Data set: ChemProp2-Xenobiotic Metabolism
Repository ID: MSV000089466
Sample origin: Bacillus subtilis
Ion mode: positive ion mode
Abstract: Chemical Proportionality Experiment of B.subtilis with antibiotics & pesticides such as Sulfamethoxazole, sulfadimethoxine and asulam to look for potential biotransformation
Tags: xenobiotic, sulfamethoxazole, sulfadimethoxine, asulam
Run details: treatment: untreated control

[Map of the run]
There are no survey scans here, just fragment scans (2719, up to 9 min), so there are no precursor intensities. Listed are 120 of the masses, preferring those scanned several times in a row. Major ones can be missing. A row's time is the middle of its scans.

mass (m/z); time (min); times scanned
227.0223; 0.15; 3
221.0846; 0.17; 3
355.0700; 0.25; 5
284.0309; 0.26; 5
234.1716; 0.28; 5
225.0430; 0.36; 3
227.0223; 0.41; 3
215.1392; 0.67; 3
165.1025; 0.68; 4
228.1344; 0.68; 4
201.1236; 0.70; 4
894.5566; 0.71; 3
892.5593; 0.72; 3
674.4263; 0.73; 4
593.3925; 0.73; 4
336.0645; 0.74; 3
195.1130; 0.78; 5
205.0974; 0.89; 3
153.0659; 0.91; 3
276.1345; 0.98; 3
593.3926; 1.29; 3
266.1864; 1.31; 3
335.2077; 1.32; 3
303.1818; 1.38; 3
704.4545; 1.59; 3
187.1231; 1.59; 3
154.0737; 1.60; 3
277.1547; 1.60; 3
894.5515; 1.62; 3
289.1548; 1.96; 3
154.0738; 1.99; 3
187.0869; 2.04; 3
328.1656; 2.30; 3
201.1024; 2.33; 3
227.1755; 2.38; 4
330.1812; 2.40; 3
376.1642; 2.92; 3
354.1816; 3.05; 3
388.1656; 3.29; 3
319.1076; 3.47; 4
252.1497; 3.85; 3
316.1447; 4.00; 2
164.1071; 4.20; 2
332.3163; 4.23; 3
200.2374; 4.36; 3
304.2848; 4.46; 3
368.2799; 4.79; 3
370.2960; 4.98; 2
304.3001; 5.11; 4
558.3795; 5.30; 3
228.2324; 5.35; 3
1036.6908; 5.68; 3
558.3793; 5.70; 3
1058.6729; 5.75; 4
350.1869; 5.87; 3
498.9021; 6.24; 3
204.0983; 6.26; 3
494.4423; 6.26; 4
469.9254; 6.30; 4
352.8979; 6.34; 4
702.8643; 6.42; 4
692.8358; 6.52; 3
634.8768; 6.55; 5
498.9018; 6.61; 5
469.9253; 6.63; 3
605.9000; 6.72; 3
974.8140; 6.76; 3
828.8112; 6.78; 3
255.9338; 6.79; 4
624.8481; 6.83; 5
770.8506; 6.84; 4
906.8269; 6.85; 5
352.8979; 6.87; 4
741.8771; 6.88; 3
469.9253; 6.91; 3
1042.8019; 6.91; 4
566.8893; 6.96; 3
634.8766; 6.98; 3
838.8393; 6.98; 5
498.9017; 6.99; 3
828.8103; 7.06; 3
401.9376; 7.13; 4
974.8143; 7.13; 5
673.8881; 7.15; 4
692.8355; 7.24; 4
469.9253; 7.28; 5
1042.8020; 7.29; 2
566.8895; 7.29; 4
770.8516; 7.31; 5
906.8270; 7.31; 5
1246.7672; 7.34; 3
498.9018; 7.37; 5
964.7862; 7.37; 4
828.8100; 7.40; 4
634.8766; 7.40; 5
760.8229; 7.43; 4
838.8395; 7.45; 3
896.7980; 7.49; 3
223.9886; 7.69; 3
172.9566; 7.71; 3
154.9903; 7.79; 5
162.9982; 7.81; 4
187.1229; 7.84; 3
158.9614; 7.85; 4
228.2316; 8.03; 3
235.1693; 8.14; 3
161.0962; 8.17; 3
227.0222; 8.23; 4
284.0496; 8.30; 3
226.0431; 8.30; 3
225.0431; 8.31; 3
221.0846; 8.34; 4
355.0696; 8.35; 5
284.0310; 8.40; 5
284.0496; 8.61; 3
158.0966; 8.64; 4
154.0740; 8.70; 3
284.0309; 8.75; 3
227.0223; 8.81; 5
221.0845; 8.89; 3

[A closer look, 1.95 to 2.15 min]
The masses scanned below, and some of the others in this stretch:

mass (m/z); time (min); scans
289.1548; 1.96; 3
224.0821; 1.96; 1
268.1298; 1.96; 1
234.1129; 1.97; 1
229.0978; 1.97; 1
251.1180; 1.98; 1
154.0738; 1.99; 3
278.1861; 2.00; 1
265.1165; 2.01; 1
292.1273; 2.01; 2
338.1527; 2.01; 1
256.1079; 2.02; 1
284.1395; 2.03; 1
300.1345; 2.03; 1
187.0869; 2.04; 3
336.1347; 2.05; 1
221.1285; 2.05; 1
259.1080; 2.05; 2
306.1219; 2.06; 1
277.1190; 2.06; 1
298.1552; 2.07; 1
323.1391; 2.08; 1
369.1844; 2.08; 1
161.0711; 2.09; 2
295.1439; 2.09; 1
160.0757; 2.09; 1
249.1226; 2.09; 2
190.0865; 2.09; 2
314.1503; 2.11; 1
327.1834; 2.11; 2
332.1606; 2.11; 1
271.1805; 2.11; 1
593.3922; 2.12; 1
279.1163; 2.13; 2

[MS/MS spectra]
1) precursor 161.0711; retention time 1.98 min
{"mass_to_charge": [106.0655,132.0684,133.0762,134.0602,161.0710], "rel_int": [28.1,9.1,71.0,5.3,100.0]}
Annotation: Likely formula C9H8N2O ([M+H]+, ion C9H9N2O+).
Chance of each structure for C9H8N2O [M+H]+: N-(1H-indol-3-yl)formamide, O=CNc1c[nH]c2ccccc12 (0.20); 4-(1,3-oxazol-5-yl)aniline, Nc1ccc(-c2cnco2)cc1 (0.04); other (0.76)
Peak formulas, by exact mass: 161.0710: C9H9N2O+ (precursor); 134.0602: C8H8NO+; 133.0762: C8H9N2+; 132.0684: C8H8N2+•; 106.0655: C7H8N+

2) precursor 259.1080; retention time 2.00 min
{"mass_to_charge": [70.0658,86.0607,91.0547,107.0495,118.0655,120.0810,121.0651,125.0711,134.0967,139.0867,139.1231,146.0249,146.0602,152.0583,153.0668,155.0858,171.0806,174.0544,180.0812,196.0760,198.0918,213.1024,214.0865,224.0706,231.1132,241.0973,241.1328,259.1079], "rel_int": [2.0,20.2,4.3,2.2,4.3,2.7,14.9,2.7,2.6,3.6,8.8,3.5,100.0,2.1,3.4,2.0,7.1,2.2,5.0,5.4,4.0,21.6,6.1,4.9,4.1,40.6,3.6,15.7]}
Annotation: Composition C14H15N2O3+; not identified further.
Peak formulas, by exact mass: 259.1079: C14H15N2O3+ (precursor); 241.0973: C14H13N2O2+; 231.1132: C13H15N2O2+; 224.0706: C14H10NO2+; 214.0865: C13H12NO2+; 213.1024: C13H13N2O+; 196.0760: C13H10NO+; 180.0812: C13H10N+; 171.0806: C12H11O+; 146.0602: C9H8NO+; 121.0651: C8H9O+; 118.0655: C8H8N+; 91.0547: C7H7+; 86.0607: C4H8NO+

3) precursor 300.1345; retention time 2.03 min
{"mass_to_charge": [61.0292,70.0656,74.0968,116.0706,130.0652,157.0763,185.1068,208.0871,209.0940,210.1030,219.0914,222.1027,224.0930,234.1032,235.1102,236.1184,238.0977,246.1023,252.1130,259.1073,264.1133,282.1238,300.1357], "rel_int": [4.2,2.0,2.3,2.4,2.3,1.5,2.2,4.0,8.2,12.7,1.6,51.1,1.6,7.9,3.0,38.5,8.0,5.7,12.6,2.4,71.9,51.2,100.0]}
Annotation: Likely formula C16H17N3O3 ([M+H]+, ion C16H18N3O3+).
Peak formulas, by exact mass: 300.1357: C16H18N3O3+ (precursor); 282.1238: C16H16N3O2+; 264.1133: C16H14N3O+; 252.1130: C15H14N3O+; 246.1023: C16H12N3+; 238.0977: C14H12N3O+; 236.1184: C15H14N3+; 234.1032: C15H12N3+; 222.1027: C14H12N3+; 210.1030: C13H12N3+; 208.0871: C13H10N3+; 61.0292: C2H5O2+

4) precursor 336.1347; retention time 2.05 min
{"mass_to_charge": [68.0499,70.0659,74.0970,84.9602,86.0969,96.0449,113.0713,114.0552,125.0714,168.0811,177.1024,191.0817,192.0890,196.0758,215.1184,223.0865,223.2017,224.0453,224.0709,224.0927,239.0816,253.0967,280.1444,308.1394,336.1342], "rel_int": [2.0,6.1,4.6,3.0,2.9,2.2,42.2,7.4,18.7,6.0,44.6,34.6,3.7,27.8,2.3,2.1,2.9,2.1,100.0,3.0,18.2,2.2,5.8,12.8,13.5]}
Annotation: Composition C19H18N3O3+; not identified further.
Peak formulas, by exact mass: 336.1342: C19H18N3O3+ (precursor); 308.1394: C18H18N3O2+; 280.1444: C17H18N3O+; 239.0816: C14H11N2O2+; 224.0709: C14H10NO2+; 196.0758: C13H10NO+; 191.0817: C10H11N2O2+; 177.1024: C10H13N2O+; 168.0811: C12H10N+; 125.0714: C6H9N2O+; 114.0552: C5H8NO2+; 113.0713: C5H9N2O+; 70.0659: C4H8N+

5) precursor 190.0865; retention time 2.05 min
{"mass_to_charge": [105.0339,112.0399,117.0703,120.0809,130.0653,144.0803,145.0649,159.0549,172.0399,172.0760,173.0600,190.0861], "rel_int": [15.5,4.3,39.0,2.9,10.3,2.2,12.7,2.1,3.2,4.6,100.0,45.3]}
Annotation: Composition C11H12NO2+; not identified further.
Peak formulas, by exact mass: 190.0861: C11H12NO2+ (precursor); 173.0600: C11H9O2+; 172.0760: C11H10NO+; 145.0649: C10H9O+; 130.0653: C9H8N+; 117.0703: C9H9+; 112.0399: C5H6NO2+; 105.0339: C7H5O+

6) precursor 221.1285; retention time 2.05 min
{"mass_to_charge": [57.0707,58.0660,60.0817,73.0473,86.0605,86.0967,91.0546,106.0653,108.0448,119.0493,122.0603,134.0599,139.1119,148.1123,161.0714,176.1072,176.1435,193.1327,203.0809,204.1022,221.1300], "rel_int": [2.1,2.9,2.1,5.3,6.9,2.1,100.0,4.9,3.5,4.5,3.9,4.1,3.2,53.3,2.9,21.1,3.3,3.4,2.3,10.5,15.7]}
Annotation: Likely formula C12H16N2O2 ([M+H]+, ion C12H17N2O2+).
Peak formulas, by exact mass: 221.1300: C12H17N2O2+ (precursor); 204.1022: C12H14NO2+; 176.1072: C11H14NO+; 148.1123: C10H14N+; 134.0599: C8H8NO+; 119.0493: C8H7O+; 106.0653: C7H8N+; 91.0546: C7H7+; 86.0605: C4H8NO+

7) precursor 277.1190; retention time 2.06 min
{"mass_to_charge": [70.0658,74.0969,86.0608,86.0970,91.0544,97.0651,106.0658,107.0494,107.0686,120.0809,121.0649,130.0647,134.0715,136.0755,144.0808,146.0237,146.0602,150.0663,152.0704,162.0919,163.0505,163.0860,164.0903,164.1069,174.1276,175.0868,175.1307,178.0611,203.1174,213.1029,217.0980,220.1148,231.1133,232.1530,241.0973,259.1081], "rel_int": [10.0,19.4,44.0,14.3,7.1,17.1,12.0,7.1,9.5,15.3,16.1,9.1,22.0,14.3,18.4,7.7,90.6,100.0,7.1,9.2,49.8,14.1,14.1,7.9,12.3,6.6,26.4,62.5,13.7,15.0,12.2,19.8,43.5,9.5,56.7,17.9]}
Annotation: Likely formula C14H16N2O4 ([M+H]+, ion C14H17N2O4+). A better scan would help confirm this.
Chance of each structure for C14H16N2O4 [M+H]+: O=C(O)CCCN1C(=O)NC(Cc2ccccc2)C1=O (in silico) (0.10); other (0.90)
Peak formulas, by exact mass: 259.1081: C14H15N2O3+; 241.0973: C14H13N2O2+; 231.1133: C13H15N2O2+; 217.0980: C12H13N2O2+; 213.1029: C13H13N2O+; 203.1174: C12H15N2O+; 175.0868: C10H11N2O+; 174.1276: C12H16N+; 164.1069: C10H14NO+; 163.0860: C9H11N2O+; 163.0505: C8H7N2O2+; 162.0919: C10H12NO+; 146.0602: C9H8NO+; 144.0808: C10H10N+; 136.0755: C8H10NO+; 130.0647: C9H8N+; 121.0649: C8H9O+; 120.0809: C8H10N+; 107.0494: C7H7O+; 106.0658: C7H8N+; 97.0651: C6H9O+; 91.0544: C7H7+; 86.0970: C5H12N+; 86.0608: C4H8NO+; 74.0969: C4H12N+; 70.0658: C4H8N+

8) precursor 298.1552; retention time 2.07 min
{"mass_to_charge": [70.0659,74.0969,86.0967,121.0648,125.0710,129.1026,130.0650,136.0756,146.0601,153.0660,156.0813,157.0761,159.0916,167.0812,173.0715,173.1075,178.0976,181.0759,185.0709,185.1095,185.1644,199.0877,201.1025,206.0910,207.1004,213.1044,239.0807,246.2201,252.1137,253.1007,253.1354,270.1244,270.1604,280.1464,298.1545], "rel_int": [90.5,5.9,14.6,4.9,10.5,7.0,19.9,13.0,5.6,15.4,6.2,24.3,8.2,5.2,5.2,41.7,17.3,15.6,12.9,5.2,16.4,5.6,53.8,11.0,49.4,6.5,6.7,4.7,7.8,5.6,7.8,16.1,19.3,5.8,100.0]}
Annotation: Composition C17H20N3O2+; not identified further. Another ion of the same compound would help confirm this.
Peak formulas, by exact mass: 298.1545: C17H20N3O2+ (precursor); 270.1604: C16H20N3O+; 270.1244: C15H16N3O2+; 252.1137: C15H14N3O+; 207.1004: C10H13N3O2+•; 201.1025: C12H13N2O+; 199.0877: C12H11N2O+; 185.0709: C11H9N2O+; 181.0759: C12H9N2+; 178.0976: C9H12N3O+; 173.1075: C11H13N2+; 173.0715: C10H9N2O+; 167.0812: C8H11N2O2+; 159.0916: C10H11N2+; 157.0761: C10H9N2+; 156.0813: C11H10N+; 153.0660: C7H9N2O2+; 146.0601: C9H8NO+; 136.0756: C8H10NO+; 130.0650: C9H8N+; 129.1026: C6H13N2O+; 125.0710: C6H9N2O+; 121.0648: C8H9O+; 86.0967: C5H12N+; 74.0969: C4H12N+; 70.0659: C4H8N+

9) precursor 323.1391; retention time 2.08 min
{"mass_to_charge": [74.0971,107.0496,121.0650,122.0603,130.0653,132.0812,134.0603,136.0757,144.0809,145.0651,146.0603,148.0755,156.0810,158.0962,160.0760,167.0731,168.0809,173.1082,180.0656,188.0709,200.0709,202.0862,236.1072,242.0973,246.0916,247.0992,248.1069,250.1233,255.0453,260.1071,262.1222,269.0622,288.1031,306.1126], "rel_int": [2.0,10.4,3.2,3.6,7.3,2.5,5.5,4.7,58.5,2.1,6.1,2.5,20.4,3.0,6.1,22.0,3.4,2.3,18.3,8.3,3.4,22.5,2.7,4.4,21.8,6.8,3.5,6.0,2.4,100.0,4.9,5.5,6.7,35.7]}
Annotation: Likely formula C19H18N2O3 ([M+H]+, ion C19H19N2O3+).
Peak formulas, by exact mass: 306.1126: C19H16NO3+; 288.1031: C19H14NO2+; 260.1071: C18H14NO+; 250.1233: C17H16NO+; 246.0916: C17H12NO+; 242.0973: C18H12N+; 202.0862: C12H12NO2+; 188.0709: C11H10NO2+; 180.0656: C9H10NO3+; 167.0731: C12H9N+•; 160.0760: C10H10NO+; 156.0810: C11H10N+; 146.0603: C9H8NO+; 144.0809: C10H10N+; 136.0757: C8H10NO+; 134.0603: C8H8NO+; 130.0653: C9H8N+; 107.0496: C7H7O+

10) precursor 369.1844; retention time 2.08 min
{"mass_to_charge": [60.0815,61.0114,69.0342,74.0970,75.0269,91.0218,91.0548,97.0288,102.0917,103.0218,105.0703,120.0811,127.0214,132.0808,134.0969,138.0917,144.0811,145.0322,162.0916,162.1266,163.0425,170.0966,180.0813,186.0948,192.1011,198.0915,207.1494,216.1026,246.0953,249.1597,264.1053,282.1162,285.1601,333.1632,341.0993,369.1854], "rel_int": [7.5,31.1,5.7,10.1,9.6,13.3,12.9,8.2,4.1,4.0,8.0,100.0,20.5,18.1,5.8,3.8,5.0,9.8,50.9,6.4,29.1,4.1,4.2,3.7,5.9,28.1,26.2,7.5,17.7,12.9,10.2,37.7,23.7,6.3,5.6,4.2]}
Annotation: Likely formula C18H28N2O4S ([M+H]+, ion C18H29N2O4S+).
Peak formulas, by exact mass: 369.1854: C18H29N2O4S+ (precursor); 333.1632: C18H25N2O2S+; 285.1601: C17H21N2O2+; 282.1162: C14H20NO3S+; 264.1053: C14H18NO2S+; 249.1597: C14H21N2O2+; 216.1026: C13H14NO2+; 207.1494: C12H19N2O+; 198.0915: C13H12NO+; 180.0813: C13H10N+; 170.0966: C12H12N+; 163.0425: C6H11O3S+; 162.0916: C10H12NO+; 145.0322: C6H9O2S+; 144.0811: C10H10N+; 134.0969: C9H12N+; 132.0808: C9H10N+; 127.0214: C6H7OS+; 120.0811: C8H10N+; 105.0703: C8H9+; 103.0218: C4H7OS+; 102.0917: C5H12NO+; 97.0288: C5H5O2+; 91.0548: C7H7+; 91.0218: C3H7OS+; 75.0269: C3H7S+; 74.0970: C4H12N+; 69.0342: C4H5O+; 61.0114: C2H5S+; 60.0815: C3H10N+

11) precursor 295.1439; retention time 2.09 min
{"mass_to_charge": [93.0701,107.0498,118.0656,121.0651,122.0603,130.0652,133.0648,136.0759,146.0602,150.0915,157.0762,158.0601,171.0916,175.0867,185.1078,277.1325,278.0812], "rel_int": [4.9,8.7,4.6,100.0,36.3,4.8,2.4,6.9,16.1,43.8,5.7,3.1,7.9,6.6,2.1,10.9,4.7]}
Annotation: Likely formula C18H18N2O2 ([M+H]+, ion C18H19N2O2+).
Chance of each structure for C18H18N2O2 [M+H]+: O=C(CNCCc1ccc(O)cc1)c1c[nH]c2ccccc12 (in silico) (0.22); other (0.78)
Peak formulas, by exact mass: 175.0867: C10H11N2O+; 171.0916: C11H11N2+; 157.0762: C10H9N2+; 150.0915: C9H12NO+; 146.0602: C9H8NO+; 136.0759: C8H10NO+; 130.0652: C9H8N+; 122.0603: C7H8NO+; 121.0651: C8H9O+; 118.0656: C8H8N+; 107.0498: C7H7O+; 93.0701: C7H9+

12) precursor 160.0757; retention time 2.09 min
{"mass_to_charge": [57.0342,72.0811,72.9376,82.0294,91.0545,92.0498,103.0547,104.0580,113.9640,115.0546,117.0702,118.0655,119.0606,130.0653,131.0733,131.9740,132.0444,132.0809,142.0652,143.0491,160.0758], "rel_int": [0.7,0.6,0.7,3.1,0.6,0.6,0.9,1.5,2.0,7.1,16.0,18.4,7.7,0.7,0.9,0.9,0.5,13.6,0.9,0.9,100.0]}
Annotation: Likely formula C10H9NO ([M+H]+, ion C10H10NO+).
Peak formulas, by exact mass: 160.0758: C10H10NO+ (precursor); 143.0491: C10H7O+; 142.0652: C10H8N+; 132.0809: C9H10N+; 118.0655: C8H8N+; 117.0702: C9H9+; 115.0546: C9H7+; 103.0547: C8H7+; 82.0294: C4H4NO+

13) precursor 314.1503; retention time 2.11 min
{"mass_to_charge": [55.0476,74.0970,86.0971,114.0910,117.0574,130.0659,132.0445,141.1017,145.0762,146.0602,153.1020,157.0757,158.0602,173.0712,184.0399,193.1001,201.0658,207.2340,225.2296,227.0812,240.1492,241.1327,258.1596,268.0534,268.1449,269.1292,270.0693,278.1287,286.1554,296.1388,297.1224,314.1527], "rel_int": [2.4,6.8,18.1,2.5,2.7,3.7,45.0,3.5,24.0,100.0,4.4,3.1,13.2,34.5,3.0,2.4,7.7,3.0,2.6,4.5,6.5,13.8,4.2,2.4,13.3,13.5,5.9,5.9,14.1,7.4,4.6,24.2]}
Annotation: Composition C17H20N3O3+; not identified further.
Peak formulas, by exact mass: 314.1527: C17H20N3O3+ (precursor); 286.1554: C16H20N3O2+; 278.1287: C17H16N3O+; 269.1292: C16H17N2O2+; 268.1449: C16H18N3O+; 240.1492: C15H18N3+; 227.0812: C13H11N2O2+; 201.0658: C11H9N2O2+; 173.0712: C10H9N2O+; 158.0602: C10H8NO+; 153.1020: C8H13N2O+; 146.0602: C9H8NO+; 145.0762: C9H9N2+; 132.0445: C8H6NO+; 86.0971: C5H12N+; 74.0970: C4H12N+

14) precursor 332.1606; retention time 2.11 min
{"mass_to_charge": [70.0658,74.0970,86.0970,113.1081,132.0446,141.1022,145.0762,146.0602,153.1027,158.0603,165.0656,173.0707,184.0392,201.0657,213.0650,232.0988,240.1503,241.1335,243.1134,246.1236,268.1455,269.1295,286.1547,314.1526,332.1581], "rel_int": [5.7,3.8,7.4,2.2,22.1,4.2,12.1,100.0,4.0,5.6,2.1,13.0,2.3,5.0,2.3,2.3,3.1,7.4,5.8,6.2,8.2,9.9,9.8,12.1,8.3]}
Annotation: Likely formula C17H21N3O4 ([M+H]+, ion C17H22N3O4+).
Chance of each structure for C17H21N3O4 [M+H]+: CC(C)CC1NC(=O)C2CC3(O)c4ccccc4NC3ON2C1=O (in silico) (0.06); CC(C)CC1NC(=O)C2(O)CC3(O)c4ccccc4NC3N2C1=O (in silico) (0.05); other (0.89)
Peak formulas, by exact mass: 332.1581: C17H22N3O4+ (precursor); 286.1547: C16H20N3O2+; 269.1295: C16H17N2O2+; 268.1455: C16H18N3O+; 246.1236: C13H16N3O2+; 243.1134: C14H15N2O2+; 241.1335: C15H17N2O+; 201.0657: C11H9N2O2+; 173.0707: C10H9N2O+; 158.0603: C10H8NO+; 153.1027: C8H13N2O+; 146.0602: C9H8NO+; 145.0762: C9H9N2+; 141.1022: C7H13N2O+; 132.0446: C8H6NO+; 86.0970: C5H12N+; 70.0658: C4H8N+

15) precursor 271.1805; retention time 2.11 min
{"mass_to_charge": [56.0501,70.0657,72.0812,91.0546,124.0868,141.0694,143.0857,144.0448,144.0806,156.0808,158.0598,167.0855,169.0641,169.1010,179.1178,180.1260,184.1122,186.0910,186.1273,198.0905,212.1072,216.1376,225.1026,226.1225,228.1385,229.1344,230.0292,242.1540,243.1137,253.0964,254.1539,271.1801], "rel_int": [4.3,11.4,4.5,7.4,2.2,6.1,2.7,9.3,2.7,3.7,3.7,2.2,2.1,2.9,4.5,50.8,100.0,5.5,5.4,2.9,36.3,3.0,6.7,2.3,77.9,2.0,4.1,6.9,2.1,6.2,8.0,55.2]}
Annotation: Tentative composition C17H23N2O+.
Peak formulas, by exact mass: 271.1801: C17H23N2O+ (precursor); 254.1539: C17H20NO+; 242.1540: C16H20NO+; 228.1385: C15H18NO+; 212.1072: C14H14NO+; 186.1273: C13H16N+; 186.0910: C12H12NO+; 184.1122: C13H14N+; 180.1260: C10H16N2O+•; 179.1178: C10H15N2O+; 144.0448: C9H6NO+; 141.0694: C11H9+; 91.0546: C7H7+; 72.0812: C4H10N+; 70.0657: C4H8N+; 56.0501: C3H6N+

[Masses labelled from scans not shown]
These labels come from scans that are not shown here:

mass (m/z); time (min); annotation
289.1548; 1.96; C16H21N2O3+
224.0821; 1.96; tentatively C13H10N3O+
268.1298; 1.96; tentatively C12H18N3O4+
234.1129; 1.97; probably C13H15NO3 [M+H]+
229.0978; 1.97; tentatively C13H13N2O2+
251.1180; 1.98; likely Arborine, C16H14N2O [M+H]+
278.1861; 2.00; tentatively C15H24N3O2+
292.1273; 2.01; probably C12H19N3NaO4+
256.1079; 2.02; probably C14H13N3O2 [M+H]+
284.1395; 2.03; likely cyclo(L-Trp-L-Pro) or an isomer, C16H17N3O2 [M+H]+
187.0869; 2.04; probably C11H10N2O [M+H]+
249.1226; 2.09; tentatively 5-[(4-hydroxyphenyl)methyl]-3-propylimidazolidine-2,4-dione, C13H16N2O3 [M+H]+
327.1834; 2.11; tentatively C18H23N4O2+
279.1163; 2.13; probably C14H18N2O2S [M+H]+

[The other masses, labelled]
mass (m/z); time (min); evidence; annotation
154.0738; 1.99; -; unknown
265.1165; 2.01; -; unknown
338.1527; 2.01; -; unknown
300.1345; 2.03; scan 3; probably C16H17N3O3 [M+H]+
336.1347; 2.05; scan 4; C19H18N3O3+
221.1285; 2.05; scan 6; probably C12H16N2O2 [M+H]+
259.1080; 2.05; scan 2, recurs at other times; C14H15N2O3+ (perhaps background, or a peak's tail)
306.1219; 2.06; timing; probably [M+Na]+ of the molecule that gives 284.1395 (likely cyclo(L-Trp-L-Pro) or an isomer)
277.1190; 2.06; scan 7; probably C14H16N2O4 [M+H]+
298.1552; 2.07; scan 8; probably C17H20N3O2+
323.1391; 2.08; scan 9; probably C19H18N2O3 [M+H]+
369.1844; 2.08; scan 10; probably C18H28N2O4S [M+H]+
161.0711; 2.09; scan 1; probably C9H8N2O [M+H]+
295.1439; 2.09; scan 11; probably C18H18N2O2 [M+H]+
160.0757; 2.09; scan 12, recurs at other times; probably C10H9NO [M+H]+ (perhaps background, or a peak's tail)
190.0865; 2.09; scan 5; C11H12NO2+
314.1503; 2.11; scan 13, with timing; probably [M+H-H2O]+ of the molecule that gives 332.1606 (C17H21N3O4)
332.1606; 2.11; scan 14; probably C17H21N3O4 [M+H]+
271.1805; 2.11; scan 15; tentatively C17H23N2O+
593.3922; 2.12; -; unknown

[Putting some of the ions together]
- At 2.03 min, 2 masses probably come from one molecule, likely cyclo(L-Trp-L-Pro) or an isomer (C16H17N3O2): 284.1395 [M+H]+ and 306.1219 [M+Na]+.
- At 2.11 min, 2 masses probably come from one molecule, C17H21N3O4: 332.1606 [M+H]+ and 314.1503 [M+H-H2O]+.